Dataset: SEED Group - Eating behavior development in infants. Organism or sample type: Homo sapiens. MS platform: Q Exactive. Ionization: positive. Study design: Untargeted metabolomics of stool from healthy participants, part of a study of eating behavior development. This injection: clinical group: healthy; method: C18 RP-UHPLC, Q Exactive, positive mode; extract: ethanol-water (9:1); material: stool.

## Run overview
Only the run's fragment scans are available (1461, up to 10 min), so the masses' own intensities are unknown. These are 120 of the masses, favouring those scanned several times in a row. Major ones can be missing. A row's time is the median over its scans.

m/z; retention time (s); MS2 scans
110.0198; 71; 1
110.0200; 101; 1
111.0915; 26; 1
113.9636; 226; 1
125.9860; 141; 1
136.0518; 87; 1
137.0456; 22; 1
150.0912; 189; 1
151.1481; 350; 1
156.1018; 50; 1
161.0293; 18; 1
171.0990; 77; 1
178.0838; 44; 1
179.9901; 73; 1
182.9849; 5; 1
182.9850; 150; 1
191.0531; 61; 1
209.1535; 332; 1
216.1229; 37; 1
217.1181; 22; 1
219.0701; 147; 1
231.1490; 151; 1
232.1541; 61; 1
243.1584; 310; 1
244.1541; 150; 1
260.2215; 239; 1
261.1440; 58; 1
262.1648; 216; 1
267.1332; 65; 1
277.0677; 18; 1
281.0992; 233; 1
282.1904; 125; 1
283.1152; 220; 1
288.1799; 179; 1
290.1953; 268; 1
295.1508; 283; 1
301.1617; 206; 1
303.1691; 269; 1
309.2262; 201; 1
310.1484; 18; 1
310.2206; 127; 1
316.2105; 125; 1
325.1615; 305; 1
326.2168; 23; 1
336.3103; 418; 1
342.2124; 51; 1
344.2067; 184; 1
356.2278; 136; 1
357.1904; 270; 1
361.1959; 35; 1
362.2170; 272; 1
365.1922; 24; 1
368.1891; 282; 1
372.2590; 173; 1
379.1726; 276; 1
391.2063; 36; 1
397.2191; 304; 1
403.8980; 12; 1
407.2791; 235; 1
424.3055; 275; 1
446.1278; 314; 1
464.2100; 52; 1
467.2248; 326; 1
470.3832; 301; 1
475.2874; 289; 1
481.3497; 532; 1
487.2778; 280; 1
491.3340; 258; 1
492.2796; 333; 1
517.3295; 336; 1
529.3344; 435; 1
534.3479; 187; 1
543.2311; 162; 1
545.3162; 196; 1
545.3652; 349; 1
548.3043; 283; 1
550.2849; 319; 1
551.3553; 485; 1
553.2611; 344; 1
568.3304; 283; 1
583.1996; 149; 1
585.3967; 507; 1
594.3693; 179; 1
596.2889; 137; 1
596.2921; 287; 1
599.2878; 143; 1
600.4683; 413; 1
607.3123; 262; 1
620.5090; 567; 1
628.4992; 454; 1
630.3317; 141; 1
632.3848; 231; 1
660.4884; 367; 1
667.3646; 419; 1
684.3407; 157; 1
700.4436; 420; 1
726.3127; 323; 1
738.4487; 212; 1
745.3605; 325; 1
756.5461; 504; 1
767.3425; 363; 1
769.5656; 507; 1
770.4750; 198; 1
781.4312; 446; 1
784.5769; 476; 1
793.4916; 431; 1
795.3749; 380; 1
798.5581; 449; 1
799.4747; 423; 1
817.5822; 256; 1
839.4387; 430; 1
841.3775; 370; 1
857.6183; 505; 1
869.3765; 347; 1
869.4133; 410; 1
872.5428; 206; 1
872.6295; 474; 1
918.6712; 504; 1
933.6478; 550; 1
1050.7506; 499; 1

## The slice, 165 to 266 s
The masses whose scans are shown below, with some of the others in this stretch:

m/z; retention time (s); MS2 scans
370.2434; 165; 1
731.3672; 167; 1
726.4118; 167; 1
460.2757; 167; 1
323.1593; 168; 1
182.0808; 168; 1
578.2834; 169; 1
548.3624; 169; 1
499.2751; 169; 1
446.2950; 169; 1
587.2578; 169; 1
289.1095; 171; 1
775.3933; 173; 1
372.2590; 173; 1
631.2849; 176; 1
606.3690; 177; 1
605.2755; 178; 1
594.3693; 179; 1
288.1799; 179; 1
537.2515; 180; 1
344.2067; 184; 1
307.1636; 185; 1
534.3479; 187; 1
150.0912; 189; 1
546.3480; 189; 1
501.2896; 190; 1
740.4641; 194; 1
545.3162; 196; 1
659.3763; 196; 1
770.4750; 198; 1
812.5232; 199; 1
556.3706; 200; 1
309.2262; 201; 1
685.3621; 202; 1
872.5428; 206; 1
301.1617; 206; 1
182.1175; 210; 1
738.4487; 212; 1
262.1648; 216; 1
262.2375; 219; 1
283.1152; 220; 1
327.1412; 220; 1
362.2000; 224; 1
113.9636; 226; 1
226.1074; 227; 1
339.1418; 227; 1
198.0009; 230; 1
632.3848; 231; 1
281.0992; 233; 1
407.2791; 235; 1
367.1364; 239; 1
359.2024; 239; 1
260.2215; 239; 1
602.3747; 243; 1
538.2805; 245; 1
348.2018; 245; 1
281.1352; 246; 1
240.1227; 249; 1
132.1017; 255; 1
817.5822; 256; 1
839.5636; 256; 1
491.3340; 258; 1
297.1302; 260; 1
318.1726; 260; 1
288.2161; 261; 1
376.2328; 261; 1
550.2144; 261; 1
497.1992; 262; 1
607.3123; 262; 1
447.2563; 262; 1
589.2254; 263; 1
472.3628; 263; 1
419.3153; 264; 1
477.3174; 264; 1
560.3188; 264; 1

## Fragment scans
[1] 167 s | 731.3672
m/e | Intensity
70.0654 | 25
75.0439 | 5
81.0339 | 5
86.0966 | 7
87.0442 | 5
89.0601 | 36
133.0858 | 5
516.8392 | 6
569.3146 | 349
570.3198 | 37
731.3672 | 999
Likely formula C30H60O18 ([M+Na]+, ion C30H60NaO18+). (p = 0.76).
Chance of each structure for C30H60O18 [M+Na]+:
- OCCOCCOCCOCCOCCOCCOCCOCCOCCOCCOCCOCCOC1OC(CO)C(O)C(O)C1O (in silico) (16%)
- other (84%)
Peak formulas, by exact mass:
- 731.3672 C30H60NaO18+ precursor
- 569.3146 C24H50NaO13+
- 89.0601 C4H9O2+

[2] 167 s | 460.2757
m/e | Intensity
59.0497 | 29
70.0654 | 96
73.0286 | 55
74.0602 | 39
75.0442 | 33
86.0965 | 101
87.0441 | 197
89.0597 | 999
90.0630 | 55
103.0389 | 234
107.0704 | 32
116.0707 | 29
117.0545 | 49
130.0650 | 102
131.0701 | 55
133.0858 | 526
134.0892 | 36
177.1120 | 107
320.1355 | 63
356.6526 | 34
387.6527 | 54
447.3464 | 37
[M+NH4]+ of C19H38O11; best candidate, uncertain: O=C(O)CCOCCOCCOCCOCCOCCOCCOCCOCCO. (p = 0.50).
Chance of each structure for C19H38O11 [M+NH4]+:
- O=C(O)CCOCCOCCOCCOCCOCCOCCOCCOCCO (50%)
- other (50%)
Peak formulas, by exact mass:
- 177.1120 C8H17O4+
- 131.0701 C6H11O3+
- 117.0545 C5H9O3+
- 103.0389 C4H7O3+
- 89.0597 C4H9O2+
- 87.0441 C4H7O2+
- 73.0286 C3H5O2+

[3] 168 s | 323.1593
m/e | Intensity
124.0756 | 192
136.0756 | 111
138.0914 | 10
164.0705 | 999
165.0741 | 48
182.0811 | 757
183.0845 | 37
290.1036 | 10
Best ion formula, uncertain: C16H23N2O5+. (p = 0.51).
Peak formulas, by exact mass:
- 182.0811 C9H12NO3+
- 164.0705 C9H10NO2+
- 136.0756 C8H10NO+
- 124.0756 C7H10NO+

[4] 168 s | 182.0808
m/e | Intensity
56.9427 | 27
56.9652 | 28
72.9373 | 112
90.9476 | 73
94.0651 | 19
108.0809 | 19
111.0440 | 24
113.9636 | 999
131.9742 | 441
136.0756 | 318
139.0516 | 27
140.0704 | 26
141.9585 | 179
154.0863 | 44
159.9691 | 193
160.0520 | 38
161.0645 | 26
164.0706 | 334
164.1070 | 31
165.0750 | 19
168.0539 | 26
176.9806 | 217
Best ion formula, uncertain: C9H12NO3+. Some main peaks are unassigned, so the spectrum may be mixed.

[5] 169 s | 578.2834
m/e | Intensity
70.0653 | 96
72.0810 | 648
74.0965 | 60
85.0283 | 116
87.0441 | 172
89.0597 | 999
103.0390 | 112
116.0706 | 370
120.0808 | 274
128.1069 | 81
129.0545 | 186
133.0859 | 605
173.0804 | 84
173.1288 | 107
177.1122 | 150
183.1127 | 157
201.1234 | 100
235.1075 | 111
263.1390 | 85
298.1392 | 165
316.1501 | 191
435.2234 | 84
Low-mass fragments fit 173.1288 C8H17N2O2+, 129.0545 C6H9O3+, 128.1069 C7H14NO+, 120.0808 C8H10N+, 116.0706 C5H10NO2+, 103.0390 C4H7O3+, 89.0597 C4H9O2+, 87.0441 C4H7O2+, 85.0283 C4H5O2+, 74.0965 C4H12N+, 72.0810 C4H10N+, 70.0653 C4H8N+. Commonly read as 120.0808 (phenylalanine immonium), 89.0597 (polyethylene glycol unit), though other structures fit.

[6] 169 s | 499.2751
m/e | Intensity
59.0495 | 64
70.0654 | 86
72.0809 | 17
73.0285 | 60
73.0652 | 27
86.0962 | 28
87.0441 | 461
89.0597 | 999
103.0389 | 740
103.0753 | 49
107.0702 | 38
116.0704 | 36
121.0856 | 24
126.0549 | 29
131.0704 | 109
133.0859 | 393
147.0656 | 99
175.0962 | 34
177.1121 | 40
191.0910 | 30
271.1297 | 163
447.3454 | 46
Likely formula C22H42O12 ([M+H]+, ion C22H43O12+). (p = 0.84).
Chance of each structure for C22H42O12 [M+H]+:
- O=C1COCCOCCOCCOCCOCCOCCOCCOCCOCCOCCO1 (in silico) (15%)
- CC(C)(C)OC(=O)COCCOCCOCCOCCOCCOCCOCCOCC(=O)O (7%)
- other (78%)
Peak formulas, by exact mass:
- 177.1121 C8H17O4+
- 147.0656 C6H11O4+
- 131.0704 C6H11O3+
- 103.0753 C5H11O2+
- 103.0389 C4H7O3+
- 89.0597 C4H9O2+
- 87.0441 C4H7O2+
- 73.0285 C3H5O2+
- 59.0495 C3H7O+

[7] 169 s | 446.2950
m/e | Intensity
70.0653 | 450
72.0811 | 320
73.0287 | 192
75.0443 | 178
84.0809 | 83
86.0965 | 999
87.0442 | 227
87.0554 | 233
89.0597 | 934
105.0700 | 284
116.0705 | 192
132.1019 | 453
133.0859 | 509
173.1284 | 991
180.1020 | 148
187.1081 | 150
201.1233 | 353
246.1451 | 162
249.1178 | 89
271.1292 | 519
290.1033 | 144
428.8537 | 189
Likely formula C20H36N4O6 ([M+NH4]+, ion C20H40N5O6+). (p = 0.73).
Peak formulas, by exact mass:
- 271.1292 C12H19N2O5+
- 246.1451 C10H20N3O4+
- 201.1233 C9H17N2O3+
- 187.1081 C8H15N2O3+
- 180.1020 C10H14NO2+
- 173.1284 C8H17N2O2+
- 132.1019 C6H14NO2+
- 116.0705 C5H10NO2+
- 105.0700 C8H9+
- 89.0597 C4H9O2+
- 87.0554 C3H7N2O+
- 87.0442 C4H7O2+
- 86.0965 C5H12N+
- 84.0809 C5H10N+
- 75.0443 C3H7O2+
- 73.0287 C3H5O2+
- 72.0811 C4H10N+
- 70.0653 C4H8N+

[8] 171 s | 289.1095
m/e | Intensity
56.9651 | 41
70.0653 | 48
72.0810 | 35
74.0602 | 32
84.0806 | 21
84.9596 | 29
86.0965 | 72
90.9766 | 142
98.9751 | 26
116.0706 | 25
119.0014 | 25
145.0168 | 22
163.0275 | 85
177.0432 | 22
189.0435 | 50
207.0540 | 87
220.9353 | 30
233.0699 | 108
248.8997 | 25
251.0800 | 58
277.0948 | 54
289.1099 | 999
Low-mass fragments fit 86.0965 C5H12N+, 84.0806 C5H10N+, 74.0602 C3H8NO+, 72.0810 C4H10N+, 70.0653 C4H8N+. Commonly read as 86.0965 (leucine or isoleucine immonium), 70.0653 (proline immonium), though other structures fit.

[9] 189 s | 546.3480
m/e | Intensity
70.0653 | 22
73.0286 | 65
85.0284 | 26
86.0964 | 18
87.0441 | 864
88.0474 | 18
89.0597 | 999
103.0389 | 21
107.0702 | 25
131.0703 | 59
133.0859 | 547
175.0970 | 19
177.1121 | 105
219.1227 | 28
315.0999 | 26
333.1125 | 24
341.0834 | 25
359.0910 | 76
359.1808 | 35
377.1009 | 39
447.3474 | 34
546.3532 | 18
Likely formula C24H48O12 ([M+NH4]+, ion C24H52NO12+). (p = 0.90).
Chance of each structure:
- C=COCCOCCOCCOCCOCCOCCOCCOCCOCCOCCOCCO as [M+NH4]+ (28%)
- NCCOCCOCCOCCOCCOCCOCCOCCOCCOCCOCCOCCO as [M+H]+ (19%)
- CCOCCOCCOCCOCCOCCOCCOCCOCCOCCOCCOC(C)=O as [M+NH4]+ (8%)
- OCCOCCOCCOCCOCCOCCNCCOCCOCCOCCOCCOCCO as [M+H]+ (4%)
- other (41%)
Peak formulas, by exact mass:
- 546.3532 C24H52NO12+ precursor
- 177.1121 C8H17O4+
- 131.0703 C6H11O3+
- 89.0597 C4H9O2+
- 87.0441 C4H7O2+
- 73.0286 C3H5O2+

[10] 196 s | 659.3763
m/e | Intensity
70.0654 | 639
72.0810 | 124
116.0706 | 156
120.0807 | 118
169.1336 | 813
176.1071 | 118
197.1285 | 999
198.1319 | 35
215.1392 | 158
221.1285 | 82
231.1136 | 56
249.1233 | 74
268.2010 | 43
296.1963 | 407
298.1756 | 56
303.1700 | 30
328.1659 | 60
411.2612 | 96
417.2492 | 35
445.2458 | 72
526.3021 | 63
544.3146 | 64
Likely formula C33H50N6O8 ([M+H]+, ion C33H51N6O8+). (p = 1.00). Likely class: Polypeptides.
Peak formulas, by exact mass:
- 526.3021 C28H40N5O5+
- 328.1659 C18H22N3O3+
- 298.1756 C14H24N3O4+
- 296.1963 C15H26N3O3+
- 268.2010 C14H26N3O2+
- 249.1233 C13H17N2O3+
- 231.1136 C13H15N2O2+
- 221.1285 C12H17N2O2+
- 215.1392 C10H19N2O3+
- 197.1285 C10H17N2O2+
- 176.1071 C11H14NO+
- 169.1336 C9H17N2O+
- 120.0807 C8H10N+
- 116.0706 C5H10NO2+
- 72.0810 C4H10N+
- 70.0654 C4H8N+

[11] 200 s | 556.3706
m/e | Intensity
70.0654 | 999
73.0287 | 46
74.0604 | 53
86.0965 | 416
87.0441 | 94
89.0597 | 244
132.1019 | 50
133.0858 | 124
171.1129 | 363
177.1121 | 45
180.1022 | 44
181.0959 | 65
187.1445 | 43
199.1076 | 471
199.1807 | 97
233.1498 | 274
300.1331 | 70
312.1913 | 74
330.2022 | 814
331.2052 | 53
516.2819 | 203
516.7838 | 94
Likely formula C27H49N5O7 ([M+H]+, ion C27H50N5O7+). (p = 0.99).
Peak formulas, by exact mass:
- 330.2022 C15H28N3O5+
- 312.1913 C15H26N3O4+
- 300.1331 C16H18N3O3+
- 233.1498 C10H21N2O4+
- 199.1807 C11H23N2O+
- 199.1076 C9H15N2O3+
- 187.1445 C9H19N2O2+
- 180.1022 C10H14NO2+
- 171.1129 C8H15N2O2+
- 132.1019 C6H14NO2+
- 87.0441 C4H7O2+
- 86.0965 C5H12N+
- 74.0604 C3H8NO+
- 73.0287 C3H5O2+
- 70.0654 C4H8N+

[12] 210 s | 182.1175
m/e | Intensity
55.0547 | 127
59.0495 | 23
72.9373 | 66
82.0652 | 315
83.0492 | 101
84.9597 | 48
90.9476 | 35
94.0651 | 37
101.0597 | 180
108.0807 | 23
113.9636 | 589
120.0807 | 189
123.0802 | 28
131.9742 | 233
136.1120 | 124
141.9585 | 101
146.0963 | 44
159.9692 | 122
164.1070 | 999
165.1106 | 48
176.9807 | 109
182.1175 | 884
Likely formula C10H15NO2 ([M+H]+, ion C10H16NO2+). (p = 0.96).
Chance of each structure for C10H15NO2 [M+H]+:
- Cc1cccn1CCCCC(=O)O (in silico) (6%)
- 5-(3-methyl-1H-pyrrol-2-yl)pentanoic acid, Cc1cc[nH]c1CCCCC(=O)O (5%)
- 5-(3-methylpyrrol-1-yl)pentanoic acid, Cc1ccn(CCCCC(=O)O)c1 (5%)
- other (84%)
Peak formulas, by exact mass:
- 182.1175 C10H16NO2+ precursor
- 164.1070 C10H14NO+ (loss of H2O)
- 146.0963 C10H12N+ (loss of 2 H2O)
- 136.1120 C9H14N+ (loss of CH2O2)
- 120.0807 C8H10N+ (loss of C2H6O2)
- 101.0597 C5H9O2+ (loss of C5H7N)
- 83.0492 C5H7O+ (loss of C5H9NO)
- 82.0652 C5H8N+
- 55.0547 C4H7+

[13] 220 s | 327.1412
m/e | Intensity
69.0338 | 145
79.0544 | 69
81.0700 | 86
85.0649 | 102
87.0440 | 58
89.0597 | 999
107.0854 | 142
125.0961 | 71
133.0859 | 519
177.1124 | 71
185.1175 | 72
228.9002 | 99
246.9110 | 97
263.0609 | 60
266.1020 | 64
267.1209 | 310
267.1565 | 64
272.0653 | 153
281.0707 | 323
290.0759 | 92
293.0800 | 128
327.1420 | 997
Likely formula C14H24O7 ([M+Na]+, ion C14H24NaO7+). (p = 0.91).
Peak formulas, by exact mass:
- 327.1420 C14H24NaO7+ precursor
- 267.1209 C12H20NaO5+ (loss of C2H4O2)
- 185.1175 C10H17O3+
- 177.1124 C8H17O4+
- 125.0961 C8H13O+
- 107.0854 C8H11+
- 89.0597 C4H9O2+
- 87.0440 C4H7O2+
- 85.0649 C5H9O+
- 81.0700 C6H9+
- 79.0544 C6H7+
- 69.0338 C4H5O+

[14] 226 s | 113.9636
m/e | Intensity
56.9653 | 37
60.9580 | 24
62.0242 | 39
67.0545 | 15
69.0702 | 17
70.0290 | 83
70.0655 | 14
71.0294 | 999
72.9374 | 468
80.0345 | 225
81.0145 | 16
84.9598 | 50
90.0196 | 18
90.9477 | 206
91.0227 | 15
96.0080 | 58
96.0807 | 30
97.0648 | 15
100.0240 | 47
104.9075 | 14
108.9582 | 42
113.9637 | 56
No confident match or formula.

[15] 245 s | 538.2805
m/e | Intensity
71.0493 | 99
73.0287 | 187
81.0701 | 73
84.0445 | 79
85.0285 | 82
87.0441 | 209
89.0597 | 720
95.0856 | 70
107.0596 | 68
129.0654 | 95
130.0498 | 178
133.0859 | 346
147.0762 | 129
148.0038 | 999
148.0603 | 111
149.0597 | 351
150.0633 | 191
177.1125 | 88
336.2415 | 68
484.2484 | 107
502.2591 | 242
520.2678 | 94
Likely formula C26H45NO7S ([M+Na]+, ion C26H45NNaO7S+). (p = 0.93). Likely class: Steroids and steroid derivatives.
Peak formulas, by exact mass:
- 149.0597 C9H9O2+
- 148.0603 C5H10NO4+
- 130.0498 C5H8NO3+
- 95.0856 C7H11+
- 87.0441 C4H7O2+
- 85.0285 C4H5O2+
- 84.0445 C4H6NO+
- 81.0701 C6H9+
- 73.0287 C3H5O2+
- 71.0493 C4H7O+

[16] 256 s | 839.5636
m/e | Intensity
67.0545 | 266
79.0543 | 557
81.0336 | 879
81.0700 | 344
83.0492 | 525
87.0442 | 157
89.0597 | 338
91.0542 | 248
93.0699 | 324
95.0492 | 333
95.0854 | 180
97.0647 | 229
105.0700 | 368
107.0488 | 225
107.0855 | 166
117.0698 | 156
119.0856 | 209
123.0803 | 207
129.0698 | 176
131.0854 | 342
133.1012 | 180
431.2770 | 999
The ion is C48H80NaO10+. A better scan would help confirm this. (p = 0.91).
Peak formulas, by exact mass:
- 431.2770 C24H40NaO5+
- 131.0854 C10H11+
- 129.0698 C10H9+
- 123.0803 C8H11O+
- 119.0856 C9H11+
- 117.0698 C9H9+
- 107.0855 C8H11+
- 107.0488 C7H7O+
- 105.0700 C8H9+
- 97.0647 C6H9O+
- 95.0854 C7H11+
- 95.0492 C6H7O+
- 93.0699 C7H9+
- 91.0542 C7H7+
- 87.0442 C4H7O2+
- 83.0492 C5H7O+
- 81.0700 C6H9+
- 81.0336 C5H5O+
- 79.0543 C6H7+
- 67.0545 C5H7+

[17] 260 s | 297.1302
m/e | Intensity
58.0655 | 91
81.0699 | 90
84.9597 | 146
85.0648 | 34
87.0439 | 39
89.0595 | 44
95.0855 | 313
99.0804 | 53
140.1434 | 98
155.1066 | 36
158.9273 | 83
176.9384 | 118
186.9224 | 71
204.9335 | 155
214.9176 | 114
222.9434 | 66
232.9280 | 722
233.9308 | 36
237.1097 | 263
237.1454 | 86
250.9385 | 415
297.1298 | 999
Likely inorganic or metal-containing ion. (p = 0.80)

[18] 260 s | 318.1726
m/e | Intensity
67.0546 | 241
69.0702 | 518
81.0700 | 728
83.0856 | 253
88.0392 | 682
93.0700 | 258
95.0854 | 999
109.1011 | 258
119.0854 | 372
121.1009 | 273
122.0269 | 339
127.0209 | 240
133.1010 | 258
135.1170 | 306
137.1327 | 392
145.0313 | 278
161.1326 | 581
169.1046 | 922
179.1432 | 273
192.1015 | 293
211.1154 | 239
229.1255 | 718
Likely formula C15H27NO4S ([M+H]+, ion C15H28NO4S+). (p = 0.75).
Chance of each structure for C15H27NO4S [M+H]+:
- CCCCCCC=CCC(CC(=O)O)SCC(N)C(=O)O (in silico) (5%)
- CCCCCCCC1CC(SCC(N)C(=O)O)CC(=O)O1 (in silico) (5%)
- other (90%)
Peak formulas, by exact mass:
- 229.1255 C12H21O2S+ (loss of C3H7NO2)
- 211.1154 C12H19OS+
- 179.1432 C12H19O+
- 169.1046 C10H17S+
- 161.1326 C12H17+
- 145.0313 C6H9O2S+
- 137.1327 C10H17+
- 135.1170 C10H15+
- 127.0209 C6H7OS+
- 122.0269 C3H8NO2S+
- 121.1009 C9H13+
- 119.0854 C9H11+
- 109.1011 C8H13+
- 95.0854 C7H11+
- 93.0700 C7H9+
- 88.0392 C3H6NO2+
- 83.0856 C6H11+
- 81.0700 C6H9+
- 69.0702 C5H9+
- 67.0546 C5H7+

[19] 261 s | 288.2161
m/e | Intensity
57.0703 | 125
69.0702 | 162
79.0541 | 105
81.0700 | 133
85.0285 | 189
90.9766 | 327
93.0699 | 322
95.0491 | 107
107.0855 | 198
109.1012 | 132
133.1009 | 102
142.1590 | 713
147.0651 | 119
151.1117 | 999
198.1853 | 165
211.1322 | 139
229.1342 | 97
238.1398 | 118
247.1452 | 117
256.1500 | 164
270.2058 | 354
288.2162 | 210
Best ion formula, uncertain: C15H30NO4+. A better scan would help confirm this. (p = 0.78).
Peak formulas, by exact mass:
- 288.2162 C15H30NO4+ precursor
- 270.2058 C15H28NO3+ (loss of H2O)
- 211.1322 C12H19O3+
- 198.1853 C12H24NO+ (loss of C3H6O3)
- 151.1117 C10H15O+
- 147.0651 C6H11O4+
- 142.1590 C9H20N+
- 109.1012 C8H13+
- 107.0855 C8H11+
- 95.0491 C6H7O+
- 93.0699 C7H9+
- 85.0285 C4H5O2+
- 81.0700 C6H9+
- 79.0541 C6H7+
- 69.0702 C5H9+
- 57.0703 C4H9+

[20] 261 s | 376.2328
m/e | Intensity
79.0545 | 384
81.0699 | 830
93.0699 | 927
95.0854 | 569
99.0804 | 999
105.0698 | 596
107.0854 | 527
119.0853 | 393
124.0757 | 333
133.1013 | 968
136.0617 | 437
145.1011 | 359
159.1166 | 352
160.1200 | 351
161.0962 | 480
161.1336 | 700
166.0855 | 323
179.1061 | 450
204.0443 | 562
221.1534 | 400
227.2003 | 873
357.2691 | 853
The ion is C18H34NO7+. A better scan would help confirm this. (p = 0.95).
Peak formulas, by exact mass:
- 227.2003 C14H27O2+
- 179.1061 C11H15O2+
- 166.0855 C9H12NO2+
- 161.0962 C11H13O+
- 159.1166 C12H15+
- 145.1011 C11H13+
- 119.0853 C9H11+
- 107.0854 C8H11+
- 105.0698 C8H9+
- 99.0804 C6H11O+
- 95.0854 C7H11+
- 93.0699 C7H9+
- 81.0699 C6H9+
- 79.0545 C6H7+

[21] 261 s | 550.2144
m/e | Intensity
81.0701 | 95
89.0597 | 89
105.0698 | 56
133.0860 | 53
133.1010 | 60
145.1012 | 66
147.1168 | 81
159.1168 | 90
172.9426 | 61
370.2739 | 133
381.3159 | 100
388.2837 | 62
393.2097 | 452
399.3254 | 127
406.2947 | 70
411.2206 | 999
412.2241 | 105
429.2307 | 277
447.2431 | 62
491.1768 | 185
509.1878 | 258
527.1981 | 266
Low-mass fragments fit 159.1168 C12H15+, 147.1168 C11H15+, 145.1012 C11H13+, 105.0698 C8H9+, 89.0597 C4H9O2+, 81.0701 C6H9+.

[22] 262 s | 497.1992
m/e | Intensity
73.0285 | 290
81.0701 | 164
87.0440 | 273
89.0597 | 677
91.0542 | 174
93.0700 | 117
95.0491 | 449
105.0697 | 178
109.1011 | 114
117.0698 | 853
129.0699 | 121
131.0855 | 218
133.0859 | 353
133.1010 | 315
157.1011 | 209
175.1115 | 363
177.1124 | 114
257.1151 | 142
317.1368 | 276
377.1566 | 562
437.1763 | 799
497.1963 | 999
Best ion formula, uncertain: C22H34NaO11+. (p = 0.56).
Peak formulas, by exact mass:
- 497.1963 C22H34NaO11+ precursor
- 377.1566 C18H26NaO7+
- 317.1368 C16H22NaO5+
- 257.1151 C14H18NaO3+
- 177.1124 C8H17O4+
- 175.1115 C12H15O+
- 157.1011 C12H13+
- 131.0855 C10H11+
- 129.0699 C10H9+
- 117.0698 C9H9+
- 109.1011 C8H13+
- 105.0697 C8H9+
- 95.0491 C6H7O+
- 93.0700 C7H9+
- 91.0542 C7H7+
- 89.0597 C4H9O2+
- 87.0440 C4H7O2+
- 81.0701 C6H9+
- 73.0285 C3H5O2+

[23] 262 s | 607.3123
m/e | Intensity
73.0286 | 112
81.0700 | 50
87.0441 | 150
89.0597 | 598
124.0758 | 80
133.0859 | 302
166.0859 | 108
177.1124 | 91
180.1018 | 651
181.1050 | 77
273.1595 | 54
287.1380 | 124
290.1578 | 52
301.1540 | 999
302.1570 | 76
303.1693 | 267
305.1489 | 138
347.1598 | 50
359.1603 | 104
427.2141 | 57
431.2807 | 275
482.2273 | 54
Likely formula C33H42N4O7 ([M+H]+, ion C33H43N4O7+). (p = 0.87).
Peak formulas, by exact mass:
- 482.2273 C26H32N3O6+
- 431.2807 C27H35N4O+
- 359.1603 C19H23N2O5+
- 347.1598 C18H23N2O5+
- 305.1489 C16H21N2O4+
- 303.1693 C17H23N2O3+
- 301.1540 C17H21N2O3+
- 287.1380 C16H19N2O3+
- 273.1595 C16H21N2O2+
- 180.1018 C10H14NO2+
- 166.0859 C9H12NO2+
- 124.0758 C7H10NO+
- 87.0441 C4H7O2+
- 81.0700 C6H9+
- 73.0286 C3H5O2+

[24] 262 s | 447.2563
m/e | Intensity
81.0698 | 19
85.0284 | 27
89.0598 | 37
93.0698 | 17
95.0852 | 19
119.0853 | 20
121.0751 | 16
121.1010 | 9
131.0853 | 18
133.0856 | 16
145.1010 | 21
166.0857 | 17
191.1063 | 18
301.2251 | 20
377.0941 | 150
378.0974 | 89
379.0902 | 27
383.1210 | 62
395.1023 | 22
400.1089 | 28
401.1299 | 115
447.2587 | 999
Best ion formula, uncertain: C20H40NaO9+. This ion alone may not settle the call.

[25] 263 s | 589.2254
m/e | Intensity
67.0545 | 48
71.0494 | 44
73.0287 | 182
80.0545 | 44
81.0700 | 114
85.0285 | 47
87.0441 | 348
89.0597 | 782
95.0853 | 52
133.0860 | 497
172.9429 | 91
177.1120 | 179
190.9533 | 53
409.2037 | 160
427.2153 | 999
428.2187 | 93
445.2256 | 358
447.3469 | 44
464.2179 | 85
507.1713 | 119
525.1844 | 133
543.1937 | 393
Low-mass fragments fit 95.0853 C7H11+, 89.0597 C4H9O2+, 87.0441 C4H7O2+, 81.0700 C6H9+, 73.0287 C3H5O2+. Commonly read as 89.0597 (polyethylene glycol unit), though other structures fit.

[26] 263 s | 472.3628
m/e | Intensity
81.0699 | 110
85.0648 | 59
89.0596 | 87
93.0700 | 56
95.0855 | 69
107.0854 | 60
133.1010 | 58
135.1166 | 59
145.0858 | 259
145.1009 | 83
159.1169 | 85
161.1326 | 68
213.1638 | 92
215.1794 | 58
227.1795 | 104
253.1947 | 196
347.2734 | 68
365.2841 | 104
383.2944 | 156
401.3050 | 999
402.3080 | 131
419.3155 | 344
Likely formula C26H46O6 ([M+NH4]+, ion C26H50NO6+). (p = 0.88).
Chance of each structure for C26H46O6 [M+NH4]+:
- 27-Norcholestanehexol, CC(CCC(O)C(O)CO)C1CCC2C3C(O)CC4CC(O)CCC4(C)C3CC(O)C12C (44%)
- other (56%)
Peak formulas, by exact mass:
- 419.3155 C26H43O4+ (loss of 2 H2O + NH3)
- 401.3050 C26H41O3+
- 383.2944 C26H39O2+
- 253.1947 C19H25+
- 227.1795 C17H23+
- 215.1794 C16H23+
- 213.1638 C16H21+
- 161.1326 C12H17+
- 159.1169 C12H15+
- 145.1009 C11H13+
- 145.0858 C7H13O3+
- 135.1166 C10H15+
- 107.0854 C8H11+
- 95.0855 C7H11+
- 93.0700 C7H9+
- 85.0648 C5H9O+
- 81.0699 C6H9+

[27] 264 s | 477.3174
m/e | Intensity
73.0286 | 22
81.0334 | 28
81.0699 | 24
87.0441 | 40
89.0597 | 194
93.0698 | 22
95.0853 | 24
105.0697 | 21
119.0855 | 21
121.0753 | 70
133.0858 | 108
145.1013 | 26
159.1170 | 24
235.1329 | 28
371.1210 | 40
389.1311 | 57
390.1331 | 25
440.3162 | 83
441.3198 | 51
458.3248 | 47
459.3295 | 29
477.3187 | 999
Elutes with scan 26, and together they fit one molecule, C26H46O6, as [M+NH4]+ there and [M+Na]+ here. Tentatively 27-Norcholestanehexol, CC(CCC(O)C(O)CO)C1CCC2C3C(O)CC4CC(O)CCC4(C)C3CC(O)C12C or a related isomer (C26H46O6, [M+Na]+). This ion alone may not settle the call. (p = 0.51).
Peak formulas, by exact mass:
- 477.3187 C26H46NaO6+ precursor
- 235.1329 C14H19O3+
- 159.1170 C12H15+
- 145.1013 C11H13+
- 119.0855 C9H11+
- 105.0697 C8H9+
- 95.0853 C7H11+
- 93.0698 C7H9+
- 87.0441 C4H7O2+
- 81.0699 C6H9+
- 81.0334 C5H5O+
- 73.0286 C3H5O2+

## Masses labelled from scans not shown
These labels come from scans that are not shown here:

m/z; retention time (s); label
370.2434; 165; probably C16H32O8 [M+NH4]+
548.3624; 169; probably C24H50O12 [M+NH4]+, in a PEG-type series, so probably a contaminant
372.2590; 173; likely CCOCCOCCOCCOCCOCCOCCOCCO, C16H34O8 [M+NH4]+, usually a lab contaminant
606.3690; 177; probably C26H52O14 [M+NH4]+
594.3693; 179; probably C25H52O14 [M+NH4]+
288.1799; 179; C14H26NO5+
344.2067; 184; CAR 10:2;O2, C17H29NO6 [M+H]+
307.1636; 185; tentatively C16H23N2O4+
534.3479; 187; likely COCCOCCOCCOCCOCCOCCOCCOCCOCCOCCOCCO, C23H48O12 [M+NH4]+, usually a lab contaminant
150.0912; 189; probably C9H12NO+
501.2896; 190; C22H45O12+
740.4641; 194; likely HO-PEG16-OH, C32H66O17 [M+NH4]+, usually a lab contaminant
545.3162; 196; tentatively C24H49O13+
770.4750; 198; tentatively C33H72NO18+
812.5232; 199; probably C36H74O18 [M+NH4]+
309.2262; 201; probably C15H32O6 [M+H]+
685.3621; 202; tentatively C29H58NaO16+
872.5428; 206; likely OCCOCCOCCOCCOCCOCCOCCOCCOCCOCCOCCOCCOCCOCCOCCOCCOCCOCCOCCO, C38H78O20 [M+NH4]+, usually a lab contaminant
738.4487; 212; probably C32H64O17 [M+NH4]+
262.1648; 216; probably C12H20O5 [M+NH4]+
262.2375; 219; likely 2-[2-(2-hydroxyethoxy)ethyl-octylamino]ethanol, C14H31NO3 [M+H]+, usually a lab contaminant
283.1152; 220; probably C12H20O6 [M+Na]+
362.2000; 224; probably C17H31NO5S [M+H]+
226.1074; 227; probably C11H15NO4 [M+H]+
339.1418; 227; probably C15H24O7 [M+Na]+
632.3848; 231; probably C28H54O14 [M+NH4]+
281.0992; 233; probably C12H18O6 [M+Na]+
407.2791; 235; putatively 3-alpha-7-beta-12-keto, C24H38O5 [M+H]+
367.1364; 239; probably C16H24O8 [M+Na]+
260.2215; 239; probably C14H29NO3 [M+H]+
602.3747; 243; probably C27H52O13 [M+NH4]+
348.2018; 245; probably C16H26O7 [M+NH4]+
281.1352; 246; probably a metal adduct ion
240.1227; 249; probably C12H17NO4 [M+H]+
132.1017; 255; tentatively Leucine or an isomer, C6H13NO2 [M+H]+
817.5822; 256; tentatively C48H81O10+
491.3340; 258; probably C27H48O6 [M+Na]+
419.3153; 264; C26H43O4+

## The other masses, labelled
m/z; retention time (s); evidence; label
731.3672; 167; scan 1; probably C30H60O18 [M+Na]+
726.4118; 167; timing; probably [M+NH4]+ of the molecule that gives 731.3672 (C30H60O18)
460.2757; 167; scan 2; tentatively O=C(O)CCOCCOCCOCCOCCOCCOCCOCCOCCO, C19H38O11 [M+NH4]+, usually a lab contaminant
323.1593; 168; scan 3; tentatively C16H23N2O5+
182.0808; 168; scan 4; tentatively C9H12NO3+ (the spectrum may be mixed)
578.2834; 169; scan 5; unlabelled
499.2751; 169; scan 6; probably C22H42O12 [M+H]+
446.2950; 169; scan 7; probably C20H36N4O6 [M+NH4]+
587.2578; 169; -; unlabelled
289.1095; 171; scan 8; unlabelled
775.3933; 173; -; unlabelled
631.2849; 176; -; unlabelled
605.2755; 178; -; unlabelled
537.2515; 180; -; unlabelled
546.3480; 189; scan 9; probably C24H48O12 [M+NH4]+
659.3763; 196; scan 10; probably C33H50N6O8 [M+H]+
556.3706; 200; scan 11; probably C27H49N5O7 [M+H]+
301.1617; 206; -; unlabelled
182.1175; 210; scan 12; probably C10H15NO2 [M+H]+
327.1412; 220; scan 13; probably C14H24O7 [M+Na]+
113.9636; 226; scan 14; unlabelled
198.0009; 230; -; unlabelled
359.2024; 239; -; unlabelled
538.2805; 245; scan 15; probably C26H45NO7S [M+Na]+
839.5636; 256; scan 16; probably C48H80NaO10+
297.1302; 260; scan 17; probably an inorganic or metal-containing ion
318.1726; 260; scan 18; probably C15H27NO4S [M+H]+
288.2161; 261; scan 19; tentatively C15H30NO4+
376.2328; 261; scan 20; probably C18H34NO7+
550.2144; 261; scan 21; unlabelled
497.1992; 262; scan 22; tentatively C22H34NaO11+
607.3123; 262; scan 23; probably C33H42N4O7 [M+H]+
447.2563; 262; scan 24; tentatively C20H40NaO9+
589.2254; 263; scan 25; unlabelled
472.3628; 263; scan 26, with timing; probably [M+NH4]+ of the molecule that gives 477.3174 (tentatively 27-Norcholestanehexol or an isomer)
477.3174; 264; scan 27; tentatively 27-Norcholestanehexol or an isomer, C26H46O6 [M+Na]+
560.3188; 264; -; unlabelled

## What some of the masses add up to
- At 167 s, 2 masses probably come from one molecule, C30H60O18: 731.3672 [M+Na]+ and 726.4118 [M+NH4]+.
- At 264 s, 2 masses probably come from one molecule, tentatively 27-Norcholestanehexol or an isomer (C26H46O6): 477.3174 [M+Na]+ and 472.3628 [M+NH4]+.